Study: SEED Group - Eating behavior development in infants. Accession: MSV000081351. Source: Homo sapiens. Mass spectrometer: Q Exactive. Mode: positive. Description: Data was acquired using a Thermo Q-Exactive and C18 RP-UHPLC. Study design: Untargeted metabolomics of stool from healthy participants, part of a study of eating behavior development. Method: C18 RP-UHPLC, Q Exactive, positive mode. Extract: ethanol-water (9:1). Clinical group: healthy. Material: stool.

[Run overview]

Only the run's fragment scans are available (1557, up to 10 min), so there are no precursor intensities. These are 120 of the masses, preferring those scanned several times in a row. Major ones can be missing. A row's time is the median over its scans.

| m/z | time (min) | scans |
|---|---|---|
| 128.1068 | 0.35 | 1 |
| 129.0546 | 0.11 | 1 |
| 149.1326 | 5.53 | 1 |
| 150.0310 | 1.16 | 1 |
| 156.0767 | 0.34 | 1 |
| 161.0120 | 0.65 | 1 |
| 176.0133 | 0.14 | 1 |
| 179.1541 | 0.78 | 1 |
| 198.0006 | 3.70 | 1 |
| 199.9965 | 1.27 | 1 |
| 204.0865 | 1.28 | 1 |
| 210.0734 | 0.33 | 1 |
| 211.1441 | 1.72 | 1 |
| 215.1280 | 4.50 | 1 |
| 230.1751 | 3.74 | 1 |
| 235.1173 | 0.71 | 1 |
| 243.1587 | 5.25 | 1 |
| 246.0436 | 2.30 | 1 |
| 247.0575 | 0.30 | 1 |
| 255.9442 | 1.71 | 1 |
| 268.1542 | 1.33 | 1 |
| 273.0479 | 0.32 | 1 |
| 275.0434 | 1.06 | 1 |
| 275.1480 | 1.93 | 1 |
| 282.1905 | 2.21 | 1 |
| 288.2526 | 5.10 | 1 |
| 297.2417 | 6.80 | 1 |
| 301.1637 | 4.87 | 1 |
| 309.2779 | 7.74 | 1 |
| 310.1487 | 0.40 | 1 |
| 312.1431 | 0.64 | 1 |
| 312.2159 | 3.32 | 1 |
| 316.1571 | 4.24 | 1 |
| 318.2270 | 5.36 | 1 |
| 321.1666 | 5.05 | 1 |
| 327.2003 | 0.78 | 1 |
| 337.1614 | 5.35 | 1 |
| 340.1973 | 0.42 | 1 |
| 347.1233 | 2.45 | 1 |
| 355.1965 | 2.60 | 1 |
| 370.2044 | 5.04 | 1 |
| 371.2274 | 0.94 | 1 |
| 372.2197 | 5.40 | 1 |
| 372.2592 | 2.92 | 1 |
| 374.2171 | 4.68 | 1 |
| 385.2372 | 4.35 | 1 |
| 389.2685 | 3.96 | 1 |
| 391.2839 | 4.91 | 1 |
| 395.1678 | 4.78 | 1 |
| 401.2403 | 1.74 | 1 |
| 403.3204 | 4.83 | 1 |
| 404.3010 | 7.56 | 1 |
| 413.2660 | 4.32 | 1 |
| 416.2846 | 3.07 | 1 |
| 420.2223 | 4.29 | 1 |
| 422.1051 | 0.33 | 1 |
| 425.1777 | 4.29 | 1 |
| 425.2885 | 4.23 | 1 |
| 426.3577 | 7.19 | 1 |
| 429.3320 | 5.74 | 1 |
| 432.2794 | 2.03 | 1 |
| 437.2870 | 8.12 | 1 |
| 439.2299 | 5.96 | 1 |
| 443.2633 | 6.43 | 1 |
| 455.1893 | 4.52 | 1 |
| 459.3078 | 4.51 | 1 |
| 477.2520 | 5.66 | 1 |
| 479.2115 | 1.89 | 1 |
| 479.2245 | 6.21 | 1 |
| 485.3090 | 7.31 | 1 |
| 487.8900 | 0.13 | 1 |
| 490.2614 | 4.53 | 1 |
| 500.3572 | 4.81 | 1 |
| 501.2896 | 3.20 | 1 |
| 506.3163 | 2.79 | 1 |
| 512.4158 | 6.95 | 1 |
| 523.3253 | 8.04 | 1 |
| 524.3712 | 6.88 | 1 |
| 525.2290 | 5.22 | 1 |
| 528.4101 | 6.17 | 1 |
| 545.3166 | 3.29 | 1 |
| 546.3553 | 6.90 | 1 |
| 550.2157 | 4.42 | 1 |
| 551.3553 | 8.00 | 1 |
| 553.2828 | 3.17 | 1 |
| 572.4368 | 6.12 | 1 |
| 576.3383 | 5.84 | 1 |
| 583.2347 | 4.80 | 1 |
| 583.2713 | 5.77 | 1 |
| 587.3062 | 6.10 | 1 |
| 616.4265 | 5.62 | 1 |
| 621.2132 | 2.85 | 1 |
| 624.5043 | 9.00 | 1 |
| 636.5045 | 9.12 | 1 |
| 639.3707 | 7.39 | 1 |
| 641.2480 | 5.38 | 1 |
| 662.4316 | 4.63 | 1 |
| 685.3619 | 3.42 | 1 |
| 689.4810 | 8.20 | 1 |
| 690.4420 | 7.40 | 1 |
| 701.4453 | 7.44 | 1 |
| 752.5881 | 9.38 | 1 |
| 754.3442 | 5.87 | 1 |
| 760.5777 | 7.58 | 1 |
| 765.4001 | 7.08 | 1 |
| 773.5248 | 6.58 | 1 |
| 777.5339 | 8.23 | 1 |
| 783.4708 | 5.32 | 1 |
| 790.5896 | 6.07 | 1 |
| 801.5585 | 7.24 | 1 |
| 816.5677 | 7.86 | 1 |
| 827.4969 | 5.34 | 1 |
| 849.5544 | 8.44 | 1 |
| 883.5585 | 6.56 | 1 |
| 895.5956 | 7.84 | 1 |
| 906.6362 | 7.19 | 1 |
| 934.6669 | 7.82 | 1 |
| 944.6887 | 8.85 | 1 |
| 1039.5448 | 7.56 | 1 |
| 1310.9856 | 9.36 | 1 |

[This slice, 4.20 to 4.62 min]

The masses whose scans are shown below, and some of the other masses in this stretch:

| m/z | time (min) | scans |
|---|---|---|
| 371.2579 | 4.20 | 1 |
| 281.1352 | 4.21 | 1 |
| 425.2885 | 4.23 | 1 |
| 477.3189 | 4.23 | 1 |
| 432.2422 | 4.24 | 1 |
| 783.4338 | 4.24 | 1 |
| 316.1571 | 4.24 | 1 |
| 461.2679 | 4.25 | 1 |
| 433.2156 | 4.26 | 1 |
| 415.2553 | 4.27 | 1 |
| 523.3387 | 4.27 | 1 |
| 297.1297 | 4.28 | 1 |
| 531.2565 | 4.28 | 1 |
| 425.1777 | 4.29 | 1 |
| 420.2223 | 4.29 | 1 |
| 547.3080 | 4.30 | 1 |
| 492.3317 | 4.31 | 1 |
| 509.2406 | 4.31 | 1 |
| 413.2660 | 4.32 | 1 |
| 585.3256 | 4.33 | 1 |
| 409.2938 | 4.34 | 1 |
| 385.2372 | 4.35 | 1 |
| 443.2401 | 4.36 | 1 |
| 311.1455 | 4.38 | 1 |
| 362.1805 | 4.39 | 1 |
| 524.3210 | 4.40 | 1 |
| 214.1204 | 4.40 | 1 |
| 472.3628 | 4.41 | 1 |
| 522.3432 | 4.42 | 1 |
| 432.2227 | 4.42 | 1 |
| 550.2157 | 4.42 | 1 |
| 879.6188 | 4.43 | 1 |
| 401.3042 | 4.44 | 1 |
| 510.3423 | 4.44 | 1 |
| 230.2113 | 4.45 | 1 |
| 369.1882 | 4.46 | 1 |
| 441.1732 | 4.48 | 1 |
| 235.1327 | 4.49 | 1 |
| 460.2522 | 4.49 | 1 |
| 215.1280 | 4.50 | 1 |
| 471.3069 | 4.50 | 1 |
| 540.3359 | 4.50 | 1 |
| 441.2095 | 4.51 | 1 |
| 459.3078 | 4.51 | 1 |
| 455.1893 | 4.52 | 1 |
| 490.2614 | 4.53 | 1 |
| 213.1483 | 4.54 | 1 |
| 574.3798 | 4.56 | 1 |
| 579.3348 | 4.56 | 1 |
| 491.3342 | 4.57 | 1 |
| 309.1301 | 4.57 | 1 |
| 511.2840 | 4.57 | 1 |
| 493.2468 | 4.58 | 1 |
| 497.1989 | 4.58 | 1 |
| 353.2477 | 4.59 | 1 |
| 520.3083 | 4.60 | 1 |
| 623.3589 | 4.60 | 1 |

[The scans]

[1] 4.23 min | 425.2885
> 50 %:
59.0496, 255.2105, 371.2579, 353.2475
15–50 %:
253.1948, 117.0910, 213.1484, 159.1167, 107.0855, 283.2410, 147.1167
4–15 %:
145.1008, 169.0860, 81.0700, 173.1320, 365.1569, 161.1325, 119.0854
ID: Mass differences fit 3 H2O to 371.2579. Fragment formulas: 371.2579 C24H35O3+, 353.2475 C24H33O2+, 117.0910 C6H13O2+, 59.0496 C3H7O+. Ion C24H41O6+, likely [M+H]+ of C24H40O6; structure open.

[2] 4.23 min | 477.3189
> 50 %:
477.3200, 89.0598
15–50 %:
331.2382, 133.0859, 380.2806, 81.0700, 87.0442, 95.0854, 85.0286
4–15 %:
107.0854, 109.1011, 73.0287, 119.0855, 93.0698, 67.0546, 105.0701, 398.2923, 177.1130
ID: Low-mass fragments fit 95.0854 C7H11+, 89.0598 C4H9O2+, 87.0442 C4H7O2+, 85.0286 C4H5O2+, 81.0700 C6H9+.

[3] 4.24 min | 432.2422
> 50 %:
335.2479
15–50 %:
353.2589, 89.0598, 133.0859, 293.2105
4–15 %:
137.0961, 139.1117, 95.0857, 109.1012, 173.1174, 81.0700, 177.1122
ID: Best ion formula, uncertain: C21H38NO6S+. A better scan would help confirm this.

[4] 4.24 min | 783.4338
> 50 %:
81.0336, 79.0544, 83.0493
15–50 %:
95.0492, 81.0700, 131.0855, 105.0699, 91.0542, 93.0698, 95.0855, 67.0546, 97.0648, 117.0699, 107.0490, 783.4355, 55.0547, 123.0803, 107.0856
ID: Ion C35H68NaO17+, likely [M+Na]+ of C35H68O17; structure open. This ion alone may not settle the call.

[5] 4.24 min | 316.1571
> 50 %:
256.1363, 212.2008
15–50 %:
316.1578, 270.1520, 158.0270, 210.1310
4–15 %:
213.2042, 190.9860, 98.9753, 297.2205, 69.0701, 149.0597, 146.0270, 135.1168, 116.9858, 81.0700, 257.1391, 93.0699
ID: Mass differences fit CH2O2 to 270.1520, C2H4O2 to 256.1363. Formula candidates: C15H26NO4S+ 0.81. The first would be C15H25NO4S as [M+H]+. If C15H26NO4S+: fragment formulas: 256.1363 C13H22NO2S+, 212.2008 C13H26NO+.

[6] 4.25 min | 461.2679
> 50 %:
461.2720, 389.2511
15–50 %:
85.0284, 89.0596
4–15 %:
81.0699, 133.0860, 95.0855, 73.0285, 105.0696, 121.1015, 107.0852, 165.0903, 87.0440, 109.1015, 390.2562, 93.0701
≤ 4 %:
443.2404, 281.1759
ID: Low-mass fragments fit 95.0855 C7H11+, 89.0596 C4H9O2+, 85.0284 C4H5O2+, 81.0699 C6H9+, 73.0285 C3H5O2+.

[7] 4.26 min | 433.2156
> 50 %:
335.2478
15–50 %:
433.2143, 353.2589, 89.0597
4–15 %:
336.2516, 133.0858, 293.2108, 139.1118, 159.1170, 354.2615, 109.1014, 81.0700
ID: Mass differences fit SO3 to 353.2589. Low-mass fragments fit 139.1118 C9H15O+, 89.0597 C4H9O2+.

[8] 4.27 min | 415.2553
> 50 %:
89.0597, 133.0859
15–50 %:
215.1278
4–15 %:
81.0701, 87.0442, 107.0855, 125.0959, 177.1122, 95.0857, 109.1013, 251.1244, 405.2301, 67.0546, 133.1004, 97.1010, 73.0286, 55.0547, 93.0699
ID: [M+H]+ of C18H38O10, probably Nonaethylene glycol, OCCOCCOCCOCCOCCOCCOCCOCCOCCO. A better scan would help confirm this.
Candidates for C18H38O10 [M+H]+, with the chance of each: Nonaethylene glycol, OCCOCCOCCOCCOCCOCCOCCOCCOCCO: 0.83; other: 0.17

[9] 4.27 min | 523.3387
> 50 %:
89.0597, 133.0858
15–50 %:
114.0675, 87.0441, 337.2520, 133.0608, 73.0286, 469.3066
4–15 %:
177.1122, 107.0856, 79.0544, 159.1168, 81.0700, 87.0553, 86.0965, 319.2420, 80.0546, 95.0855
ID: Mass differences fit 3 H2O to 469.3066. [M+H]+ of C28H46N2O7; probably Asn-CA, CC(CCC(=O)NC(CC(N)=O)C(=O)O)C1CCC2C3C(O)CC4CC(O)CCC4(C)C3CC(O)C12C or a near isomer. Class: Steroids and steroid derivatives. A better scan would help confirm this.
Candidates for C28H46N2O7 [M+H]+, with the chance of each: Asn-CA, CC(CCC(=O)NC(CC(N)=O)C(=O)O)C1CCC2C3C(O)CC4CC(O)CCC4(C)C3CC(O)C12C: 0.15; CC(CCC(=O)NCC(=O)NCC(=O)O)C1CCC2C3C(O)CC4CC(O)CCC4(C)C3CC(O)C12C: 0.04; other: 0.81

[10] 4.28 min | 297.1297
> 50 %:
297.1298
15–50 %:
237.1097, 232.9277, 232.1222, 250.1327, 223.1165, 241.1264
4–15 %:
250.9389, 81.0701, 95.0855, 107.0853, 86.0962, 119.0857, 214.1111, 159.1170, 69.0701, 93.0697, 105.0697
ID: Mass differences fit C2H4O2 to 237.1097. Low-mass fragments fit 119.0857 C9H11+, 107.0853 C8H11+, 95.0855 C7H11+, 86.0962 C5H12N+, 81.0701 C6H9+.

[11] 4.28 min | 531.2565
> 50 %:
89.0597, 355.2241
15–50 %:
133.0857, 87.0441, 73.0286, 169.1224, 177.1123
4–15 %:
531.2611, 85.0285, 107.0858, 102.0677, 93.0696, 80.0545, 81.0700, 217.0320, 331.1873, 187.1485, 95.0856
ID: Mass differences fit C6H8O6 to 355.2241. Ion C27H40NaO9+, likely [M+Na]+ of C27H40O9; structure open.
Candidates for C27H40O9 [M+Na]+, with the chance of each: CC12CCC(O)CC1=CCC1C2CCC2(C)C(C(=O)COC3OC(C(=O)O)C(O)C(O)C3O)CCC12: 0.39; CC(=O)C1(O)CCC2C3CCC4CC(OC5OC(C(=O)O)C(O)C(O)C5O)=CCC4(C)C3CCC21C: 0.04; other: 0.57

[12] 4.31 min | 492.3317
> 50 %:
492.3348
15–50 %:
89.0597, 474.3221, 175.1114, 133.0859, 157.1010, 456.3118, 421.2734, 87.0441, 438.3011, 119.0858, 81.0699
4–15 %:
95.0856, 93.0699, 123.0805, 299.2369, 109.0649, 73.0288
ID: Fragment formulas: 474.3221 C28H44NO5+, 456.3118 C28H42NO4+, 175.1114 C12H15O+, 157.1010 C12H13+. Ion formula C28H46NO6+; adduct and structure open.

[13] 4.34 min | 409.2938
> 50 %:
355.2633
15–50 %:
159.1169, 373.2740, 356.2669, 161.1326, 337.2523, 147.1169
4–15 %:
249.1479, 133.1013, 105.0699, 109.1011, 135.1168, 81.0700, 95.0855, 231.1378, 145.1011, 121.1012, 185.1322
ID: Fragments: 355.2633 C24H35O2+, 159.1169 C12H15+. Ion C24H41O5+, likely [M+H]+ of C24H40O5; structure open.
Candidates for C24H40O5 [M+H]+, with the chance of each: Muricholic acid, CC(CCC(=O)O)C1CCC2C3C(O)C(O)C4CC(O)CCC4(C)C3CCC12C: 0.20; 3beta,5alpha,6beta-Trihydroxycholan-24-oic Acid, CC(CCC(=O)O)C1CCC2C3CC(O)C4(O)CC(O)CCC4(C)C3CCC12C: 0.07; 3a,4b,7a-trihydroxy-5b-cholanoic acid, CC(CCC(=O)O)C1CCC2C3C(O)CC4C(O)C(O)CCC4(C)C3CCC12C: 0.05; CC(CCC(=O)O)C1CCC2C3C(O)CC4(O)CC(O)CCC4(C)C3CCC12C: 0.03; other: 0.65

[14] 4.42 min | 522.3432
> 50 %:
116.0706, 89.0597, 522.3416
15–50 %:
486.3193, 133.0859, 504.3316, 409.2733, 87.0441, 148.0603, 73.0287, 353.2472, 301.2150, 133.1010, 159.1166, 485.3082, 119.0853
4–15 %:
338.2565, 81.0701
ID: Fragment formulas: 504.3316 C29H46NO6+, 486.3193 C29H44NO5+, 409.2733 C27H37O3+, 116.0706 C5H10NO2+. Best ion formula, uncertain: C29H48NO7+.

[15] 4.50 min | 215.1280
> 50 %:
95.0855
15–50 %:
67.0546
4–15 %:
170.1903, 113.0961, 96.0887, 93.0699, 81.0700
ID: Assigned ions: 113.0961 C7H13O+, 95.0855 C7H11+, 93.0699 C7H9+, 81.0700 C6H9+, 67.0546 C5H7+. Ion C11H19O4+, likely [M+H]+ of C11H18O4; structure open.

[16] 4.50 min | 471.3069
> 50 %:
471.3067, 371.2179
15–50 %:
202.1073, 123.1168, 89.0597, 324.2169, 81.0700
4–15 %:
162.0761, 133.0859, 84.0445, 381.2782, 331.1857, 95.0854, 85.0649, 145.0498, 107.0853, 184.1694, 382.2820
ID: Ion formula C27H44NaO5+; adduct and structure open. This ion alone may not settle the call.

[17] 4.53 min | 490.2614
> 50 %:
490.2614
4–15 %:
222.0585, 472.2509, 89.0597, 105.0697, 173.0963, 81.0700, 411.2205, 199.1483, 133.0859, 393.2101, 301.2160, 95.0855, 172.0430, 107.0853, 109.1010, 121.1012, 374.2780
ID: Mass differences fit H2O to 472.2509. Assigned product ions: 472.2509 C27H38NO4S+, 222.0585 C11H12NO2S+, 173.0963 C12H13O+, 105.0697 C8H9+. Best ion formula, uncertain: C27H40NO5S+.

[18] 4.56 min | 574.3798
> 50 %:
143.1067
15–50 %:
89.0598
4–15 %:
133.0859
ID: Assigned product ions: 143.1067 C8H15O2+, 89.0598 C4H9O2+. [M+NH4]+ of C26H52O12, probably CCCCCC(=O)OCCOCCOCCOCCOCCOCCOCCOCCOCCOCCO.
Candidates for C26H52O12 [M+NH4]+, with the chance of each: CCCCCC(=O)OCCOCCOCCOCCOCCOCCOCCOCCOCCOCCO: 0.73; other: 0.27

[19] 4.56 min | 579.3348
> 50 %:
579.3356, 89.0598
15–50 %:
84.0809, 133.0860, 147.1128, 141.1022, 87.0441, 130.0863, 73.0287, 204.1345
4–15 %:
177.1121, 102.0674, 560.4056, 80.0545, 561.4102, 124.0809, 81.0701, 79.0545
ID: Comes out with scan 18, and together they fit one molecule, C26H52O12, as [M+NH4]+ there and [M+Na]+ here. From this scan alone: Low-mass fragments fit 147.1128 C6H15N2O2+, 141.1022 C7H13N2O+, 89.0598 C4H9O2+, 87.0441 C4H7O2+, 84.0809 C5H10N+. Formula candidates: C24H47N6O10+ 0.28.

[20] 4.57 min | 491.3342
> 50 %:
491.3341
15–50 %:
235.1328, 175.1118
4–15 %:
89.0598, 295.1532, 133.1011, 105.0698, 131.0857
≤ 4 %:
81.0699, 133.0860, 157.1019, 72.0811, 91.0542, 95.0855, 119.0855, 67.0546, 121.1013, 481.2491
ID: Ion C27H48NaO6+, likely [M+Na]+ of C27H48O6; structure open. This ion alone may not settle the call.

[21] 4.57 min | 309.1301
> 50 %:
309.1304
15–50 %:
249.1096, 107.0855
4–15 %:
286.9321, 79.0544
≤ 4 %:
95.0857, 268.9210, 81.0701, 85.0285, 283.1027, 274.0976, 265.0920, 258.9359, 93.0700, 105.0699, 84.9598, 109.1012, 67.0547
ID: Mass differences fit C2H4O2 to 249.1096. Peaks explained: 249.1096 C12H18NaO4+, 107.0855 C8H11+, 95.0857 C7H11+, 85.0285 C4H5O2+, 81.0701 C6H9+, 79.0544 C6H7+. Best ion formula, uncertain: C14H22NaO6+.

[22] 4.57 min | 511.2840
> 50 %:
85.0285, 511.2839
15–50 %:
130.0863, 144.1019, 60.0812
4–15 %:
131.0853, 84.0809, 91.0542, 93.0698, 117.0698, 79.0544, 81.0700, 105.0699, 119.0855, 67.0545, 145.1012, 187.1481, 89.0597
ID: Low-mass fragments fit 144.1019 C7H14NO2+, 131.0853 C10H11+, 130.0863 C6H12NO2+, 85.0285 C4H5O2+, 60.0812 C3H10N+. Formula candidates: C26H43N2O6S+ 0.14.

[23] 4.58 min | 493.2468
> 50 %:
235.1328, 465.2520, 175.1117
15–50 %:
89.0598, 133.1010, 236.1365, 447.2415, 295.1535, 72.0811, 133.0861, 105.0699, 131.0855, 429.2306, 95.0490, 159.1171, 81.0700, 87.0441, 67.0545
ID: Mass differences fit CO to 465.2520, CH2O2 to 447.2415, CH2O2 + H2O to 429.2306. Best ion formula, uncertain: C22H38NO11+. The selected precursor is its M+1 isotope peak.

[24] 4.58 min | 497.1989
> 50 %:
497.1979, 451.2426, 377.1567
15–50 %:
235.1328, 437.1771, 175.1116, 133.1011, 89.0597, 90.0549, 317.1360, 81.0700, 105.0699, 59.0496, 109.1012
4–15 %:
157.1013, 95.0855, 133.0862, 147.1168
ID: Mass differences fit C2H4O2 to 437.1771, C6H12O6 to 317.1360. Peaks explained: 377.1567 C18H26NaO7+, 235.1328 C14H19O3+. Best ion formula, uncertain: C22H34NaO11+.

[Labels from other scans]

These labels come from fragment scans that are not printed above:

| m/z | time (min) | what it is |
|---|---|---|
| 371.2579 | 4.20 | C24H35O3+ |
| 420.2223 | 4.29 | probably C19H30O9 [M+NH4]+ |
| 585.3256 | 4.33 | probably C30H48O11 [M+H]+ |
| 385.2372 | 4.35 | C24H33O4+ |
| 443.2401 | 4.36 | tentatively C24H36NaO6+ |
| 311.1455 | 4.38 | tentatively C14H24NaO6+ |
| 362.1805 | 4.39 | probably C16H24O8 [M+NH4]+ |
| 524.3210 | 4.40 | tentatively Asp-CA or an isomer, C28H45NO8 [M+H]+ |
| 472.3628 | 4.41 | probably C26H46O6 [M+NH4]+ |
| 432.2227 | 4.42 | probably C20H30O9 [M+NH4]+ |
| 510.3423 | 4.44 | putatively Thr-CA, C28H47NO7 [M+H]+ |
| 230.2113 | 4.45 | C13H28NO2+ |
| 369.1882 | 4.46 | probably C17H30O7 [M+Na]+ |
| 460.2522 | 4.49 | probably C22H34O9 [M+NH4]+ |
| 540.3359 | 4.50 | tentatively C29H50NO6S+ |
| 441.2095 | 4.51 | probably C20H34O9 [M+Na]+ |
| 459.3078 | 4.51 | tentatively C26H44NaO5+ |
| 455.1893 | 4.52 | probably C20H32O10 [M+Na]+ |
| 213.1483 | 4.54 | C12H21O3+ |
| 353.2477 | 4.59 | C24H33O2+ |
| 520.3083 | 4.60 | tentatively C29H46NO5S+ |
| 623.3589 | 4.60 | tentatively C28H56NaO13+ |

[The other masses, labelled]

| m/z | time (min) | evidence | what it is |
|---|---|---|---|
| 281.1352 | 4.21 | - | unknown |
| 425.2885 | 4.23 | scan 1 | probably C24H40O6 [M+H]+ |
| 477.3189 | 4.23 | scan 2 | unknown |
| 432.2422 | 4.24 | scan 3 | tentatively C21H38NO6S+ |
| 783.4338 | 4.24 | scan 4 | probably C35H68O17 [M+Na]+ |
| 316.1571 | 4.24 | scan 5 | unknown |
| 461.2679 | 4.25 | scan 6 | unknown |
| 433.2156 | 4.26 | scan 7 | unknown |
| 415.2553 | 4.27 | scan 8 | likely Nonaethylene glycol, C18H38O10 [M+H]+, usually a lab contaminant |
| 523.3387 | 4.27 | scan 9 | likely Asn-CA or an isomer, C28H46N2O7 [M+H]+ |
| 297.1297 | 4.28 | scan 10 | unknown |
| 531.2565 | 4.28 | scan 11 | probably C27H40O9 [M+Na]+ |
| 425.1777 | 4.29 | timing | probably [M+Na]+ of the molecule that gives 420.2223 (C19H30O9) |
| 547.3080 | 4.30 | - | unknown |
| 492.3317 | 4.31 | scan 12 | C28H46NO6+ |
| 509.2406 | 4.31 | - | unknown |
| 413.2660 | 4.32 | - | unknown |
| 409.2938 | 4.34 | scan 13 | probably C24H40O5 [M+H]+ |
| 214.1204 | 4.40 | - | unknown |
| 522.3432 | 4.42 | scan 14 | tentatively C29H48NO7+ |
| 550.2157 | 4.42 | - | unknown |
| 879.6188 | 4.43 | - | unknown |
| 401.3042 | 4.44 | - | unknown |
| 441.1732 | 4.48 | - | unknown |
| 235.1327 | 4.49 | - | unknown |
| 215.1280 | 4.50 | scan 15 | probably C11H18O4 [M+H]+ |
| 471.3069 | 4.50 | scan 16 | probably C27H44NaO5+ |
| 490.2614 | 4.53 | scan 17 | tentatively C27H40NO5S+ |
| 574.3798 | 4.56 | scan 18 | likely CCCCCC(=O)OCCOCCOCCOCCOCCOCCOCCOCCOCCOCCO, C26H52O12 [M+NH4]+, usually a lab contaminant |
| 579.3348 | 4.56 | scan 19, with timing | probably [M+Na]+ of the molecule that gives 574.3798 (likely CCCCCC(=O)OCCOCCOCCOCCOCCOCCOCCOCCOCCOCCO), usually a lab contaminant |
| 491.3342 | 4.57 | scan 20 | probably C27H48O6 [M+Na]+ |
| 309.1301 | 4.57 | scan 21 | tentatively C14H22NaO6+ |
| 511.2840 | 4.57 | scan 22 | unknown |
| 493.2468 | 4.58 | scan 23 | perhaps an isotope peak of C22H38NO11+ |
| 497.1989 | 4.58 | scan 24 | tentatively C22H34NaO11+ |

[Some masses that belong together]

- At 4.29 min, 2 masses probably come from one molecule, C19H30O9: 420.2223 [M+NH4]+ and 425.1777 [M+Na]+.
- At 4.56 min, 2 masses probably come from one molecule, likely CCCCCC(=O)OCCOCCOCCOCCOCCOCCOCCOCCOCCOCCO (C26H52O12), usually a lab contaminant: 574.3798 [M+NH4]+ and 579.3348 [M+Na]+.